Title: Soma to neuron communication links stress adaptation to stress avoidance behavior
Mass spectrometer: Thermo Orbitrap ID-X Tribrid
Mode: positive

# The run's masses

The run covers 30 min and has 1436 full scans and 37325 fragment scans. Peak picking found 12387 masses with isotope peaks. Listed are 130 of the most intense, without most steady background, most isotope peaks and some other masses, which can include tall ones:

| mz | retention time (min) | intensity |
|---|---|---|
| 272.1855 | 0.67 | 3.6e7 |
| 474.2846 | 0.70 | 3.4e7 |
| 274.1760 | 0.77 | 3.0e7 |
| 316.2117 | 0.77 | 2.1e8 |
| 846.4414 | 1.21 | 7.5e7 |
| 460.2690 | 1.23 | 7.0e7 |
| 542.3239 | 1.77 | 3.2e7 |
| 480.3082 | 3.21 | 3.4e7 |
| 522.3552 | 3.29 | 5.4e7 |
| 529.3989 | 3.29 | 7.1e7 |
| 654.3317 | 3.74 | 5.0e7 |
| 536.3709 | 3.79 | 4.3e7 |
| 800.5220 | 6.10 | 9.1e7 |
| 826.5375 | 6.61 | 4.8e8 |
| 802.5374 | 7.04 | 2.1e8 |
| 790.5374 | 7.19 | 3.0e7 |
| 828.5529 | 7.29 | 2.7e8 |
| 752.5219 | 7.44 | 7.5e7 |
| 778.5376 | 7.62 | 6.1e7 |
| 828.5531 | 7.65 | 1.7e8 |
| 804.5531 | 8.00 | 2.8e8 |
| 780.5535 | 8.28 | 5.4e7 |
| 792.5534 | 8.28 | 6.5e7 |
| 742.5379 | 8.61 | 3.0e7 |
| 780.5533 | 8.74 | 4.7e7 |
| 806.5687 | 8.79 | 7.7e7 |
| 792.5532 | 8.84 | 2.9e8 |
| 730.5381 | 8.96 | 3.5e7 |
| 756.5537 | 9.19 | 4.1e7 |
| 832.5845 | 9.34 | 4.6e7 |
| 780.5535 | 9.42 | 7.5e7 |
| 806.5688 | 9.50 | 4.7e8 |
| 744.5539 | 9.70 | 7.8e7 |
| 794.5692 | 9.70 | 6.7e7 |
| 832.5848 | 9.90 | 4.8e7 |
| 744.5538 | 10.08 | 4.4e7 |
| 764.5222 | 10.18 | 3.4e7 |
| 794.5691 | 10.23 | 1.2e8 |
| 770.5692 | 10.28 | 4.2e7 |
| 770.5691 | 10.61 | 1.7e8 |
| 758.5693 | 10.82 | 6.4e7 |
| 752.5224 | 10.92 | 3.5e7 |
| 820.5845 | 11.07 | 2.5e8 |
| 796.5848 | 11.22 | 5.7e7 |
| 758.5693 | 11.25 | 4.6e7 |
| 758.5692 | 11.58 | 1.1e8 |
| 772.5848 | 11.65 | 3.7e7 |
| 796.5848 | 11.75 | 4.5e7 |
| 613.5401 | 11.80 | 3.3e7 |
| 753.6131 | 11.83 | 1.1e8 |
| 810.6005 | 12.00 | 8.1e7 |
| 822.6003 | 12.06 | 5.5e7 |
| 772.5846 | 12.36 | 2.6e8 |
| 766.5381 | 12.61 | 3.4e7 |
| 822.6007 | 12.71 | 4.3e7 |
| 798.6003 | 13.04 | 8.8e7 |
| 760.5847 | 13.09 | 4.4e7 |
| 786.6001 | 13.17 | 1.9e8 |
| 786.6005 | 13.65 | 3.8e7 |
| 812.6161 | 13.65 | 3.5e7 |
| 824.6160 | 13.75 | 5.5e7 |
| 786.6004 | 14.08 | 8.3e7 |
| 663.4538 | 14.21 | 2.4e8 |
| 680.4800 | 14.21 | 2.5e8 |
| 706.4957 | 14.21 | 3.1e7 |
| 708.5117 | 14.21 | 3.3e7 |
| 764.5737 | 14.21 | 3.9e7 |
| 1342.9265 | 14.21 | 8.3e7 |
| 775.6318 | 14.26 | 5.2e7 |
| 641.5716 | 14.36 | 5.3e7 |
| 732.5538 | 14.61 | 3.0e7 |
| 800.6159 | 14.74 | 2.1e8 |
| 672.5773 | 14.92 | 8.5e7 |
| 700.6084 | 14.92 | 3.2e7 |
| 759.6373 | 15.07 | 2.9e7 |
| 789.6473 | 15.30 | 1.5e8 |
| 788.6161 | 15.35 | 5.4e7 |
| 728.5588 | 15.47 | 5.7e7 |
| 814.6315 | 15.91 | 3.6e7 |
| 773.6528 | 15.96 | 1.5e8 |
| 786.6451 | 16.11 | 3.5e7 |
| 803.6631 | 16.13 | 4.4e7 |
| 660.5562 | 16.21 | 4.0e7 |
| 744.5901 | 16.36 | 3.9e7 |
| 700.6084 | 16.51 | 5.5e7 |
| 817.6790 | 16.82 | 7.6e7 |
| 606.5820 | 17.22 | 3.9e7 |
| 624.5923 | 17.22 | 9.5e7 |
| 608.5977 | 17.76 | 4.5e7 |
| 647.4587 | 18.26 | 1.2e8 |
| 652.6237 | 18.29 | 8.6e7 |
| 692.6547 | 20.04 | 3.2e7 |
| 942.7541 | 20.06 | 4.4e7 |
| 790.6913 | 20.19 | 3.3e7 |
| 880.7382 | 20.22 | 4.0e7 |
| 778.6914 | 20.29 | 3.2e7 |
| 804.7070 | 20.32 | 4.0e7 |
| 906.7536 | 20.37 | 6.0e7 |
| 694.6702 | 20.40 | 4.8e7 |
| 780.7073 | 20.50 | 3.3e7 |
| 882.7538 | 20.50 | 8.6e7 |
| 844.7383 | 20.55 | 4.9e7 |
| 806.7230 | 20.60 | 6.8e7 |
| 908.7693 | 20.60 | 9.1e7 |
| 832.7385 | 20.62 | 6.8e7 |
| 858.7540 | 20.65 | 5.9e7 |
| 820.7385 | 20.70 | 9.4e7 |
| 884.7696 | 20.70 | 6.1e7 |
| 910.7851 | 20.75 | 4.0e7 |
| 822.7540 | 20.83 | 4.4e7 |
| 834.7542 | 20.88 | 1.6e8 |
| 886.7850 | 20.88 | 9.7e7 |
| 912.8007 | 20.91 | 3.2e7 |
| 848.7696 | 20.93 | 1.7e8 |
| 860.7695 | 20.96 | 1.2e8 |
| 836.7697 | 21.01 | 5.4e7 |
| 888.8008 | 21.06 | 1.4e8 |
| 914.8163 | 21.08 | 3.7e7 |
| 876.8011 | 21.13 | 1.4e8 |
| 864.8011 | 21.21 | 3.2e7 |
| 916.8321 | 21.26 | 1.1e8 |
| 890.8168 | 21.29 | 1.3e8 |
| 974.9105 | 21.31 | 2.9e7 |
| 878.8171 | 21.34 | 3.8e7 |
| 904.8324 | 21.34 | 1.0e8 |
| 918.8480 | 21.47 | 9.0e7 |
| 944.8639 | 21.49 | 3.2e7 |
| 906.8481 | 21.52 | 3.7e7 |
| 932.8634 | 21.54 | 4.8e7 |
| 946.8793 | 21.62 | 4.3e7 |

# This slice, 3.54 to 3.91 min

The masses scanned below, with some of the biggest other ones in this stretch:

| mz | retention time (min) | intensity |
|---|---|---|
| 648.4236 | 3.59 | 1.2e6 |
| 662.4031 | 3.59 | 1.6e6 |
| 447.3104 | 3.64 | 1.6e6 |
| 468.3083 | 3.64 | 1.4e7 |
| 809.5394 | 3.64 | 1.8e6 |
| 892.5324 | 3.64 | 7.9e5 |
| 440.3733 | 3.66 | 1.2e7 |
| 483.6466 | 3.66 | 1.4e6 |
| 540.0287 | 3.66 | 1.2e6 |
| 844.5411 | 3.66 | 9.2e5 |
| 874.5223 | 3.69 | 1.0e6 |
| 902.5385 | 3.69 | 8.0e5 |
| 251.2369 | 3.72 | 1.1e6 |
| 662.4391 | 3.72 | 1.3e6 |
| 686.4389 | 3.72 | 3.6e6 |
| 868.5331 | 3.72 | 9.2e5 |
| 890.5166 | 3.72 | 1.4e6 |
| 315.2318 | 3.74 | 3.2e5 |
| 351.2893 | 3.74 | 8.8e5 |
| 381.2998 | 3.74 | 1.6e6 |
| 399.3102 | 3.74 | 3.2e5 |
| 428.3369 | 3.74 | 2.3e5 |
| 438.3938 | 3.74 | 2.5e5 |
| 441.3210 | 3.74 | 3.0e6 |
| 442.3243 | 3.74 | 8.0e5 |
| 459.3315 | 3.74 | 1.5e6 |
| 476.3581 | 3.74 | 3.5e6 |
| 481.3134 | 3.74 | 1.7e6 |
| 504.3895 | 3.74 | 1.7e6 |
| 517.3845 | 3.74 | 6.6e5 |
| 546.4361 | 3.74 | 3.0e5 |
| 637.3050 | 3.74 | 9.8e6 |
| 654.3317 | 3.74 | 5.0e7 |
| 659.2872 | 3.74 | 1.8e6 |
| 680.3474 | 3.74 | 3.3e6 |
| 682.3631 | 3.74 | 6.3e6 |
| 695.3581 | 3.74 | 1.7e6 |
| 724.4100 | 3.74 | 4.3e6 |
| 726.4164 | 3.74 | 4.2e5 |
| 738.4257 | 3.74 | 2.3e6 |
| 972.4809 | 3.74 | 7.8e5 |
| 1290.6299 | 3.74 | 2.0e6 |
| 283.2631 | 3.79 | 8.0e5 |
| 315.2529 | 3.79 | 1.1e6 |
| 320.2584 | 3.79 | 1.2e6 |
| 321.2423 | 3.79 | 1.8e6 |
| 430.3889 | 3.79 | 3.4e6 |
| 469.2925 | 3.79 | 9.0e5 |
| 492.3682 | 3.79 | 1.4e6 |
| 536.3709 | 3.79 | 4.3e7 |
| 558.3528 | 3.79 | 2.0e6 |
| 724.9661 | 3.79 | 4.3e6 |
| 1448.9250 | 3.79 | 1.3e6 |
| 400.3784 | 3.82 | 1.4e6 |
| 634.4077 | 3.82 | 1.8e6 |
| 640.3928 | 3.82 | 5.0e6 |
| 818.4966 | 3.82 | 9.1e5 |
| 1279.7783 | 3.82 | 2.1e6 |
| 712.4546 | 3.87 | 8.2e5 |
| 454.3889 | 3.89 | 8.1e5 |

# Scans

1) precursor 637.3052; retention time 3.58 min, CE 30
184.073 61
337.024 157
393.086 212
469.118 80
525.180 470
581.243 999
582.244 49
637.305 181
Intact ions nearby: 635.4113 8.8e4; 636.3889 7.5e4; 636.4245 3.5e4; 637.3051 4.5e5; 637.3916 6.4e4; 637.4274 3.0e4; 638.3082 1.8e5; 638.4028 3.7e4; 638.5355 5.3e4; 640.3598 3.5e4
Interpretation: Best ion formula, uncertain: C33H51O8P2+. Confidence 0.58.
Annotated peaks: 337.024 C11H15O8P2+ | 393.086 C15H23O8P2+ | 525.180 C25H35O8P2+ (C8H16 lost) | 581.243 C29H43O8P2+ (C4H8 lost) | 637.305 C33H51O8P2+ (precursor)
Chance of each structure for C33H50O8P2 [M+H]+: CC(C)(C)c1ccc(OP2(=O)OCC3(CO2)COP(=O)(Oc2ccc(C(C)(C)C)cc2C(C)(C)C)OC3)c(C(C)(C)C)c1 47% | something else 53%

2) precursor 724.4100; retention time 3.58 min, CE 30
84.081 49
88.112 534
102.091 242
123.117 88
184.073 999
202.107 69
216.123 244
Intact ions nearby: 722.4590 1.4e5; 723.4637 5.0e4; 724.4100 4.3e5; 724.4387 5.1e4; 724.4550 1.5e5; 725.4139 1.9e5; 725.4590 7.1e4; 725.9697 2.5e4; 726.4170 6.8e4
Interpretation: By mass alone: 123.117 C9H15+, 102.091 C5H12NO+, 88.112 C5H14N+.

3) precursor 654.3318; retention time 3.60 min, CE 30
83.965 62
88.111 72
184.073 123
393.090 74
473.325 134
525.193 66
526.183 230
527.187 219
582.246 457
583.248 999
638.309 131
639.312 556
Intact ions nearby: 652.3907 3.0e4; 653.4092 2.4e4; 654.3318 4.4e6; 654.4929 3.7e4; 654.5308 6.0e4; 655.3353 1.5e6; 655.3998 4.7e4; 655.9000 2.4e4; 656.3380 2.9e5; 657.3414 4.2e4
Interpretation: Elutes with scan 1, and together they fit one molecule, C33H50O8P2, as [M+H]+ there and [M+NH4]+ here. That would make the ion C33H54NO8P2+.

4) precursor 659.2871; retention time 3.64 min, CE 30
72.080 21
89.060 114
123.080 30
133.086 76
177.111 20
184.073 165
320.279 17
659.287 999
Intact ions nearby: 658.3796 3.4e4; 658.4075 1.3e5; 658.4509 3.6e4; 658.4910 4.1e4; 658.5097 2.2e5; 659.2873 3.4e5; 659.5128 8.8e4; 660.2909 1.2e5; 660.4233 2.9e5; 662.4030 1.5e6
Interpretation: Appears at about the same time as scan 1, and together they fit one molecule, C33H50O8P2, as [M+H]+ there and [M+Na]+ here. Without that clue: By mass alone: 123.080 C8H11O+, 89.060 C4H9O2+, 72.080 C4H10N+. Possible markers: 89.060 (polyethylene glycol unit). The spectrum may be mixed.

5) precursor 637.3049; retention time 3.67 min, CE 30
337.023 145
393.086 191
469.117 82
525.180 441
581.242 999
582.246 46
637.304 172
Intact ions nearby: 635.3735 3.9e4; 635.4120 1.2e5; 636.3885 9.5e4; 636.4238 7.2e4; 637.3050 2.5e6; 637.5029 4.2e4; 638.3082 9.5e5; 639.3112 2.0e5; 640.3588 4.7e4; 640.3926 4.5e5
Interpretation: Best ion formula, uncertain: C33H51O8P2+. Confidence 0.58.
Annotated peaks: 337.023 C11H15O8P2+ | 393.086 C15H23O8P2+ | 469.117 C21H27O8P2+ (C12H24 lost) | 525.180 C25H35O8P2+ (C8H16 lost) | 581.242 C29H43O8P2+ (C4H8 lost) | 637.304 C33H51O8P2+ (precursor)
Chance of each structure for C33H50O8P2 [M+H]+: CC(C)(C)c1ccc(OP2(=O)OCC3(CO2)COP(=O)(Oc2ccc(C(C)(C)C)cc2C(C)(C)C)OC3)c(C(C)(C)C)c1 47% | something else 53%

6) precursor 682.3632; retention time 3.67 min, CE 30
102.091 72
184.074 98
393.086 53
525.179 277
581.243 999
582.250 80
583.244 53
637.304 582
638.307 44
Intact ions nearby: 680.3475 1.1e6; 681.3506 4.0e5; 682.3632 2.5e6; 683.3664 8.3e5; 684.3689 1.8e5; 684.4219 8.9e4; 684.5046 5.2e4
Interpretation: Candidate ion formulas, none certain: C44H48N3O4+, score 0.16. Precursor loses C2H7N to 637.304. By mass alone: 102.091 C5H12NO+.

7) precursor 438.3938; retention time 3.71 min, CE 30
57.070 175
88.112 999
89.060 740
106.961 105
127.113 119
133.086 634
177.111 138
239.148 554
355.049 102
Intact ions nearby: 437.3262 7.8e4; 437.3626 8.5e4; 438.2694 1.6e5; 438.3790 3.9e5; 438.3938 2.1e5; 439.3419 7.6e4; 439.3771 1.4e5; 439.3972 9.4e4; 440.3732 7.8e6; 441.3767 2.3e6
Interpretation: By mass alone: 133.086 C6H13O3+, 89.060 C4H9O2+, 88.112 C5H14N+, 57.070 C4H9+. Possible markers: 133.086 (polyethylene glycol unit), 89.060 (polyethylene glycol unit). The spectrum may be mixed.

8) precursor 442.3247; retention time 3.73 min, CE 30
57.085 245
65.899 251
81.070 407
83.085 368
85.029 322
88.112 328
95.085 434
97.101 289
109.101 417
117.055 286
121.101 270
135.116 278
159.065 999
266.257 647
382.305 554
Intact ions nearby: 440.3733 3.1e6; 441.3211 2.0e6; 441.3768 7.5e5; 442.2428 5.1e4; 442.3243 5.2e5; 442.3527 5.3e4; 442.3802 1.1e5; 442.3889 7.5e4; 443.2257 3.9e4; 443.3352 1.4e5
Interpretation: Best ion formula, uncertain: C25H45O6+.

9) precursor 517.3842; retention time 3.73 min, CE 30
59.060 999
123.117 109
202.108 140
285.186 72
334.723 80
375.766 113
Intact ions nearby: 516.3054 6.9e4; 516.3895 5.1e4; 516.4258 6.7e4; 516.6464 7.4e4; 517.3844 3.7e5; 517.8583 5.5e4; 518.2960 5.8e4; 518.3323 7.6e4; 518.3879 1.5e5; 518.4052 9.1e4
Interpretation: Best ion formula, uncertain: C27H53N2O7+. This ion alone may not settle the call. Confidence 0.84.
Annotated peaks: 59.060 C2H7N2+ | 123.117 C9H15+ | 202.108 C9H16NO4+

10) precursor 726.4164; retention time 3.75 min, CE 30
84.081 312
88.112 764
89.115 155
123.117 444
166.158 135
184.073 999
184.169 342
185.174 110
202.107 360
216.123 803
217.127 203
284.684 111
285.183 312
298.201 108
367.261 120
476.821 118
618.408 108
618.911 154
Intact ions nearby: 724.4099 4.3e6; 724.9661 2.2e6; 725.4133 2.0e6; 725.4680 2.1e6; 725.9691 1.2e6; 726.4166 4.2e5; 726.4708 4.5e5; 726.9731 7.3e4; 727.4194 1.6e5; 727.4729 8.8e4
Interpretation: By mass alone: 166.158 C11H20N+, 123.117 C9H15+, 88.112 C5H14N+, 84.081 C5H10N+. Possible markers: 84.081 (lysine or pipecolate immonium). The spectrum may be mixed.

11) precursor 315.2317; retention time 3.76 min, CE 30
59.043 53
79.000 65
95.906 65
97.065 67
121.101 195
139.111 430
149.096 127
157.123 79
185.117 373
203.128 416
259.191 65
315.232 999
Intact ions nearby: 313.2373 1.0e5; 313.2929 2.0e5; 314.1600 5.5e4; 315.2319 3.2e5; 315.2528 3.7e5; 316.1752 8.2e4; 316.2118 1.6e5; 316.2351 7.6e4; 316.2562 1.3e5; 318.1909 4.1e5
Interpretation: Best ion formula, uncertain: C21H31O2+. The spectrum may be mixed.

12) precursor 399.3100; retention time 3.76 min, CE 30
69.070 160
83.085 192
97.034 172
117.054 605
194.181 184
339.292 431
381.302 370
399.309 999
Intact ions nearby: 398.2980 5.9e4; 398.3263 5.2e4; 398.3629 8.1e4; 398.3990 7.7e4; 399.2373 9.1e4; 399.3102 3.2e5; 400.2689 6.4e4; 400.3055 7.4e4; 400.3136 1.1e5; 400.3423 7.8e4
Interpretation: Best ion formula, uncertain: C23H43O5+. This scan alone may not settle the call.

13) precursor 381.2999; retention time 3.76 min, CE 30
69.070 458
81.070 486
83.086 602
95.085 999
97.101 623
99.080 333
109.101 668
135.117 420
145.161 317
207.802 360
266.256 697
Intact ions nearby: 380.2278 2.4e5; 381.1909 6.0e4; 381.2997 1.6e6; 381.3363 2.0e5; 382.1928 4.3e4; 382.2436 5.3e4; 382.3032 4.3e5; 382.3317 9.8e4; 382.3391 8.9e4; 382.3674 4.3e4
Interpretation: Composition C23H41O4+; not identified further. This scan alone may not settle the call. Confidence 0.94.
Annotated peaks: 69.070 C5H9+ | 81.070 C6H9+ | 83.086 C6H11+ | 95.085 C7H11+ | 97.101 C7H13+ | 99.080 C6H11O+ | 109.101 C8H13+ | 135.117 C10H15+

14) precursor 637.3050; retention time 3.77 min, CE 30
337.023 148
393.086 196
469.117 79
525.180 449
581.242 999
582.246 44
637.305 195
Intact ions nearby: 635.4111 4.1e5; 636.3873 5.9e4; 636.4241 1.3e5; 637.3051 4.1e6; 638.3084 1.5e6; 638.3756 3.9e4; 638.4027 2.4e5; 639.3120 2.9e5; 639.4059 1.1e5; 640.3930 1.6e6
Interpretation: Best ion formula, uncertain: C33H51O8P2+. Confidence 0.58.
Annotated peaks: 337.023 C11H15O8P2+ | 393.086 C15H23O8P2+ | 469.117 C21H27O8P2+ (C12H24 lost) | 525.180 C25H35O8P2+ (C8H16 lost) | 581.242 C29H43O8P2+ (C4H8 lost) | 637.305 C33H51O8P2+ (precursor)
Chance of each structure for C33H50O8P2 [M+H]+: CC(C)(C)c1ccc(OP2(=O)OCC3(CO2)COP(=O)(Oc2ccc(C(C)(C)C)cc2C(C)(C)C)OC3)c(C(C)(C)C)c1 47% | something else 53%

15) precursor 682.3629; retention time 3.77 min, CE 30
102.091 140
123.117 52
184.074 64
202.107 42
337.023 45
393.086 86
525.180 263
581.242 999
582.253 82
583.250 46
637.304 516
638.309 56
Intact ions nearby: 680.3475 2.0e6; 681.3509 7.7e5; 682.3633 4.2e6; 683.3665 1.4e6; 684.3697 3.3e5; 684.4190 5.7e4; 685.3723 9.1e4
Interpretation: Precursor loses C2H7N to 637.304. By mass alone: 102.091 C5H12NO+.

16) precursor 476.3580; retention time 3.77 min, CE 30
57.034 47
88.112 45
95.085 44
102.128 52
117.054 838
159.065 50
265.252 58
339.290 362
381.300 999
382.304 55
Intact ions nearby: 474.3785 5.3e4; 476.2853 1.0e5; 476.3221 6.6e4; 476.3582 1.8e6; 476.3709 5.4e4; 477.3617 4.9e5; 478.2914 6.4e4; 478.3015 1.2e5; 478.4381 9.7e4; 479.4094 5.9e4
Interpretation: Ion C25H50NO7+, likely [M+NH4]+ of C25H46O7; structure open. Confidence 0.98.
Annotated peaks: 57.034 C3H5O+ | 95.085 C7H11+ | 117.054 C5H9O3+ | 159.065 C7H11O4+ | 265.252 C18H33O+ | 339.290 C21H39O3+ (C4H11NO4 lost) | 381.300 C23H41O4+
Chance of each structure for C25H46O7 [M+NH4]+: CCCCCCCCCCCCCCCC(CC(=O)OC(CO)COC(C)=O)OC(C)=O 9% | something else 91%

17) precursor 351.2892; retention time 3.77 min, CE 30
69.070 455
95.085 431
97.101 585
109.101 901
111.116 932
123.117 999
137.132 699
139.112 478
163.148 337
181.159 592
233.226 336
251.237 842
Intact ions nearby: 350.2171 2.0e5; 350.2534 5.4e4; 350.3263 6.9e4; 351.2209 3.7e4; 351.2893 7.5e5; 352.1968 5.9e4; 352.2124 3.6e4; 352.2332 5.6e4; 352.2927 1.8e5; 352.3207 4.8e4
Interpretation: Composition C22H39O3+; not identified further. Confidence 1.00.
Annotated peaks: 69.070 C5H9+ | 95.085 C7H11+ | 97.101 C7H13+ | 109.101 C8H13+ | 111.116 C8H15+ | 123.117 C9H15+ | 137.132 C10H17+ | 139.112 C9H15O+ | 163.148 C12H19+ (C10H20O3 lost) | 181.159 C12H21O+ (C10H18O2 lost) | 233.226 C17H29+ (C5H10O3 lost) | 251.237 C17H31O+ (C5H8O2 lost)

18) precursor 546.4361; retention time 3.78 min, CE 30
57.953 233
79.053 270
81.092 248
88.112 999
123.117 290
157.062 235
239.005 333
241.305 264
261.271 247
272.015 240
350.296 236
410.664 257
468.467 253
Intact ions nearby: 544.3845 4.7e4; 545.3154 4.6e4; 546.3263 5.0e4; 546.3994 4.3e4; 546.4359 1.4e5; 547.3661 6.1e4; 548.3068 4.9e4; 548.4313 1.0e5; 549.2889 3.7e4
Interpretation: By mass alone: 123.117 C9H15+, 88.112 C5H14N+.

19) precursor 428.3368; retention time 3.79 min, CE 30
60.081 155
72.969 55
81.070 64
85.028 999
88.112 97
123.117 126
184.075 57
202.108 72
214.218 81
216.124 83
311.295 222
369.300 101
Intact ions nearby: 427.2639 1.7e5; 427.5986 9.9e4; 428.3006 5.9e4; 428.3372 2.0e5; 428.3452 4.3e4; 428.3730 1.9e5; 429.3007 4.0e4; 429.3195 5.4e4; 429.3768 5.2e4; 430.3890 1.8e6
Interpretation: Best ion formula, uncertain: C24H46NO5+. This scan alone may not settle the call. Confidence 0.83. The spectrum may be mixed.
Annotated peaks: 60.081 C3H10N+ | 81.070 C6H9+ | 85.028 C4H5O2+ | 88.112 C5H14N+ | 123.117 C9H15+ | 369.300 C22H41O4+ (C2H5NO lost)

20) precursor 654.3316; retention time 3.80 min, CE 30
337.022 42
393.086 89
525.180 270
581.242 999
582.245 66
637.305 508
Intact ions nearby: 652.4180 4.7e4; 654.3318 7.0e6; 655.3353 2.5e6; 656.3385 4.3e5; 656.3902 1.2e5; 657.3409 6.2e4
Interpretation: This mass peaks at the same time as that of scan 1, and together they fit one molecule, C33H50O8P2, as [M+H]+ there and [M+NH4]+ here. [M+NH4]+ of C33H50O8P2; a weak lead is CC(C)(C)c1ccc(OP2(=O)OCC3(CO2)COP(=O)(Oc2ccc(C(C)(C)C)cc2C(C)(C)C)OC3)c(C(C)(C)C)c1 or something close to it. This scan alone may not settle the call. Confidence 0.51.
Annotated peaks: 337.022 C11H15O8P2+ | 393.086 C15H23O8P2+ | 525.180 C25H35O8P2+ (C8H19N lost) | 581.242 C29H43O8P2+ (C4H11N lost) | 637.305 C33H51O8P2+ (NH3 lost)
Chance of each structure for C33H50O8P2 [M+NH4]+: CC(C)(C)c1ccc(OP2(=O)OCC3(CO2)COP(=O)(Oc2ccc(C(C)(C)C)cc2C(C)(C)C)OC3)c(C(C)(C)C)c1 36% | CC(C)(C)c1cccc(C(C)(C)C)c1OP1(=O)OCC2(CO1)COP(=O)(Oc1c(C(C)(C)C)cccc1C(C)(C)C)OC2 (in silico) 5% | something else 59%

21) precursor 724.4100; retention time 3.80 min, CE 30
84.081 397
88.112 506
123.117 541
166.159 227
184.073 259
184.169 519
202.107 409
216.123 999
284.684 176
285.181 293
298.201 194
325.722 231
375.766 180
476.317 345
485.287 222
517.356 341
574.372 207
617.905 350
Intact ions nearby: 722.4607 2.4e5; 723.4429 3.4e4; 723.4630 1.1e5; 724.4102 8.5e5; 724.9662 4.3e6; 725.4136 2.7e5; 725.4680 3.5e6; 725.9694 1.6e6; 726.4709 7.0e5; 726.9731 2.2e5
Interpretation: By mass alone: 166.159 C11H20N+, 123.117 C9H15+, 88.112 C5H14N+, 84.081 C5H10N+. Possible markers: 84.081 (lysine or pipecolate immonium). The spectrum may be mixed.

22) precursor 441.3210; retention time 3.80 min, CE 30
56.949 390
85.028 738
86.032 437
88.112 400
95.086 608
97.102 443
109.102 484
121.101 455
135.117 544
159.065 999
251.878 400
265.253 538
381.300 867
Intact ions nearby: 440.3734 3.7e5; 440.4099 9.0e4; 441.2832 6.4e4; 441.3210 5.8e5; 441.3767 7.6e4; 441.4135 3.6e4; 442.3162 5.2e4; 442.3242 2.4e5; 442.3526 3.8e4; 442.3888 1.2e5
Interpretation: Best ion formula, uncertain: C25H45O6+.
Annotated peaks: 85.028 C4H5O2+ | 95.086 C7H11+ | 97.102 C7H13+ | 121.101 C9H13+ | 135.117 C10H15+ | 159.065 C7H11O4+ | 265.253 C18H33O+ (C7H12O5 lost) | 381.300 C23H41O4+ (C2H4O2 lost)

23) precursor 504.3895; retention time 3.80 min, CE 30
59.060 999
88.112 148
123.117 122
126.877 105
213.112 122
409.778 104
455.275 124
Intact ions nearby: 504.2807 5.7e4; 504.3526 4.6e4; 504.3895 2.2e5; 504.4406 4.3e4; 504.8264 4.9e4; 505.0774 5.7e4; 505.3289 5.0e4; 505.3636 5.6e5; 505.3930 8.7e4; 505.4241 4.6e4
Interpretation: By mass alone: 88.112 C5H14N+, 59.060 C2H7N2+. The spectrum may be mixed.

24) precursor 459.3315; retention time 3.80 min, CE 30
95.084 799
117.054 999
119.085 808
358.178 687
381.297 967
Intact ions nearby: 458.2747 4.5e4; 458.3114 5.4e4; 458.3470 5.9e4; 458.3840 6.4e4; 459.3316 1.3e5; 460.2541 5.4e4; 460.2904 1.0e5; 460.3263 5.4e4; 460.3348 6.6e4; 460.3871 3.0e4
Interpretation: Comes out with scan 16, and together they fit one molecule, C25H46O7, as [M+NH4]+ there and [M+H]+ here. So this ion is probably C25H47O7+.
Annotated peaks: 95.084 C7H11+ | 117.054 C5H9O3+ | 119.085 C9H11+
Chance of each structure for C25H46O7 [M+H]+: CCCCCCCCCCCCCCCC(CC(=O)OC(CO)COC(C)=O)OC(C)=O 8% | something else 92%

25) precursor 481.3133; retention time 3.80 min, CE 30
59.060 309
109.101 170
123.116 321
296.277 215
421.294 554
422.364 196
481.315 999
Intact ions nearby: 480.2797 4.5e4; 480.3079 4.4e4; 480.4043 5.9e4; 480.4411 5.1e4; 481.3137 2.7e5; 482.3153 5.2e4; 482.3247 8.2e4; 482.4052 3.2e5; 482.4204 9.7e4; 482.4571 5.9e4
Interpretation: Appears at about the same time as scan 16, and together they fit one molecule, C25H46O7, as [M+NH4]+ there and [M+Na]+ here. The ion is then C25H46NaO7+.
Annotated peaks: 109.101 C8H13+ | 123.116 C9H15+ | 421.294 C25H41O5+ | 481.315 C25H46NaO7+ (precursor)

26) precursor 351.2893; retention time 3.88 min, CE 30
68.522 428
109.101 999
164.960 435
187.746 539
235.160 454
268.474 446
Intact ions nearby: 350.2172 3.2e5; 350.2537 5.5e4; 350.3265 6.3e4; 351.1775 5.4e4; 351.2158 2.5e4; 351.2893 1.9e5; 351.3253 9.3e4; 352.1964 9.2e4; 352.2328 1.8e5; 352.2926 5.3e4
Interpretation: Best ion formula, uncertain: C22H39O3+. Some main peaks are unassigned, so the spectrum may be mixed. The spectrum may be mixed.

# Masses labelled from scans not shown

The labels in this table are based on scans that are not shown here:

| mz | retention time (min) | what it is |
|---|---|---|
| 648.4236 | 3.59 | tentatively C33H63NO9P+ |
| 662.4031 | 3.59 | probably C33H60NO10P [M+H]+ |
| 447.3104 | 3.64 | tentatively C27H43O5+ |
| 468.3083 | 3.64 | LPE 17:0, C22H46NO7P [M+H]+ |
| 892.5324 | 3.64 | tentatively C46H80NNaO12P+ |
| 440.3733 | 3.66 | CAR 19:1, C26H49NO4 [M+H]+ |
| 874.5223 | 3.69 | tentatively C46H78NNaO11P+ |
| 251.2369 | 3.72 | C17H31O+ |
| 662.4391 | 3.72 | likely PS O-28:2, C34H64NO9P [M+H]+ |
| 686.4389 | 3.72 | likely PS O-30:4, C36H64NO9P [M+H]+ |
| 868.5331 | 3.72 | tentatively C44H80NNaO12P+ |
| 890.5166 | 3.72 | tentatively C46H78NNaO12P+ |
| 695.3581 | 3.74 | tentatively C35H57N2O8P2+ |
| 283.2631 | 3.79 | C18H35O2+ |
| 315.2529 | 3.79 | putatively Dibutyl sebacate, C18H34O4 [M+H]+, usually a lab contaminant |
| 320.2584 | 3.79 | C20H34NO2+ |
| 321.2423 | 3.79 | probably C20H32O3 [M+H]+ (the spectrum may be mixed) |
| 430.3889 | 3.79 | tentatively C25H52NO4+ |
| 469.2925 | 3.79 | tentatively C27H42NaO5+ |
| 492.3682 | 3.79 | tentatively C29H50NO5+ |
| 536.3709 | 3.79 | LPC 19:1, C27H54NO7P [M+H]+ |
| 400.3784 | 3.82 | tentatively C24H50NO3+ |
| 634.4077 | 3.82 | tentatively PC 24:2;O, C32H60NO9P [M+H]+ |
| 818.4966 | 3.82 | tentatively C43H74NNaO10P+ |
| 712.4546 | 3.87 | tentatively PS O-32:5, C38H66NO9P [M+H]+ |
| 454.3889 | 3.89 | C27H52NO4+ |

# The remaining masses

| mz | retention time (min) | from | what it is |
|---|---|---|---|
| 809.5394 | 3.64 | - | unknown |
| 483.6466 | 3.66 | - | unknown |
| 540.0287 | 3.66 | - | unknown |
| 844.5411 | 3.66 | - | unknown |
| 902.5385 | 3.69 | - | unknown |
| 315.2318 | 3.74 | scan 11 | tentatively C21H31O2+ (the spectrum may be mixed) |
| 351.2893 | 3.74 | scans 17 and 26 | C22H39O3+ |
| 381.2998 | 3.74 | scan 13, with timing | C23H41O4+, probably an in-source fragment of the molecule that gives 476.3581 (C25H46O7) |
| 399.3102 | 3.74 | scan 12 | tentatively C23H43O5+ |
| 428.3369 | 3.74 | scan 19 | tentatively C24H46NO5+ (the spectrum may be mixed) |
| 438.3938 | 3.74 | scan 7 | unknown |
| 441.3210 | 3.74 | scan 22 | tentatively C25H45O6+ |
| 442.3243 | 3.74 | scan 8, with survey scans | probably an isotope peak of 441.3210 |
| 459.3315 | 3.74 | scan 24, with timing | probably [M+H]+ of the molecule that gives 476.3581 (C25H46O7) |
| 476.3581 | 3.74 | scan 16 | probably C25H46O7 [M+NH4]+ |
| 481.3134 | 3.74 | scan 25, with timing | probably [M+Na]+ of the molecule that gives 476.3581 (C25H46O7) |
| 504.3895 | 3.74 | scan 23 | unknown |
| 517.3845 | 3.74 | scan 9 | tentatively C27H53N2O7+ |
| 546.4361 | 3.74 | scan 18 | unknown |
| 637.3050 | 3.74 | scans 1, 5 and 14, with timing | probably [M+H]+ of the molecule that gives 654.3317 (C33H50O8P2), usually a lab contaminant |
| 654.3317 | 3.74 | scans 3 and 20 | tentatively CC(C)(C)c1ccc(OP2(=O)OCC3(CO2)COP(=O)(Oc2ccc(C(C)(C)C)cc2C(C)(C)C)OC3)c(C(C)(C)C)c1 or an isomer, C33H50O8P2 [M+NH4]+, usually a lab contaminant |
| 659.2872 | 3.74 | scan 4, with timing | probably [M+Na]+ of the molecule that gives 654.3317 (C33H50O8P2), usually a lab contaminant |
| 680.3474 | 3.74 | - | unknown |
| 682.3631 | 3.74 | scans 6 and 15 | unknown |
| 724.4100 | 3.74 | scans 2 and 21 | unknown |
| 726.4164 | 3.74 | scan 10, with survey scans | probably an isotope peak of 724.4100 |
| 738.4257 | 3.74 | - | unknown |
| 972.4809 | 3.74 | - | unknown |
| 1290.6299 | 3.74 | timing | probably [2M+NH4]+ of the molecule that gives 654.3317 (C33H50O8P2), usually a lab contaminant |
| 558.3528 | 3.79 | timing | probably [M+Na]+ of the molecule that gives 536.3709 (LPC 19:1) |
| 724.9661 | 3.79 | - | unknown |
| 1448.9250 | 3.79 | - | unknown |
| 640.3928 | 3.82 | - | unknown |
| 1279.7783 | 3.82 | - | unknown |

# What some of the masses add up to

- At 3.74 min, 4 masses probably come from one molecule, tentatively CC(C)(C)c1ccc(OP2(=O)OCC3(CO2)COP(=O)(Oc2ccc(C(C)(C)C)cc2C(C)(C)C)OC3)c(C(C)(C)C)c1 or an isomer (C33H50O8P2), usually a lab contaminant: 654.3317 [M+NH4]+, 637.3050 [M+H]+, 659.2872 [M+Na]+ and 1290.6299 [2M+NH4]+.
- At 3.74 min, 4 masses probably come from one molecule, C25H46O7: 476.3581 [M+NH4]+, 459.3315 [M+H]+, 481.3134 [M+Na]+ and 381.2998 fragment.
- At 3.79 min, 2 masses probably come from one molecule, LPC 19:1 (C27H54NO7P): 536.3709 [M+H]+ and 558.3528 [M+Na]+.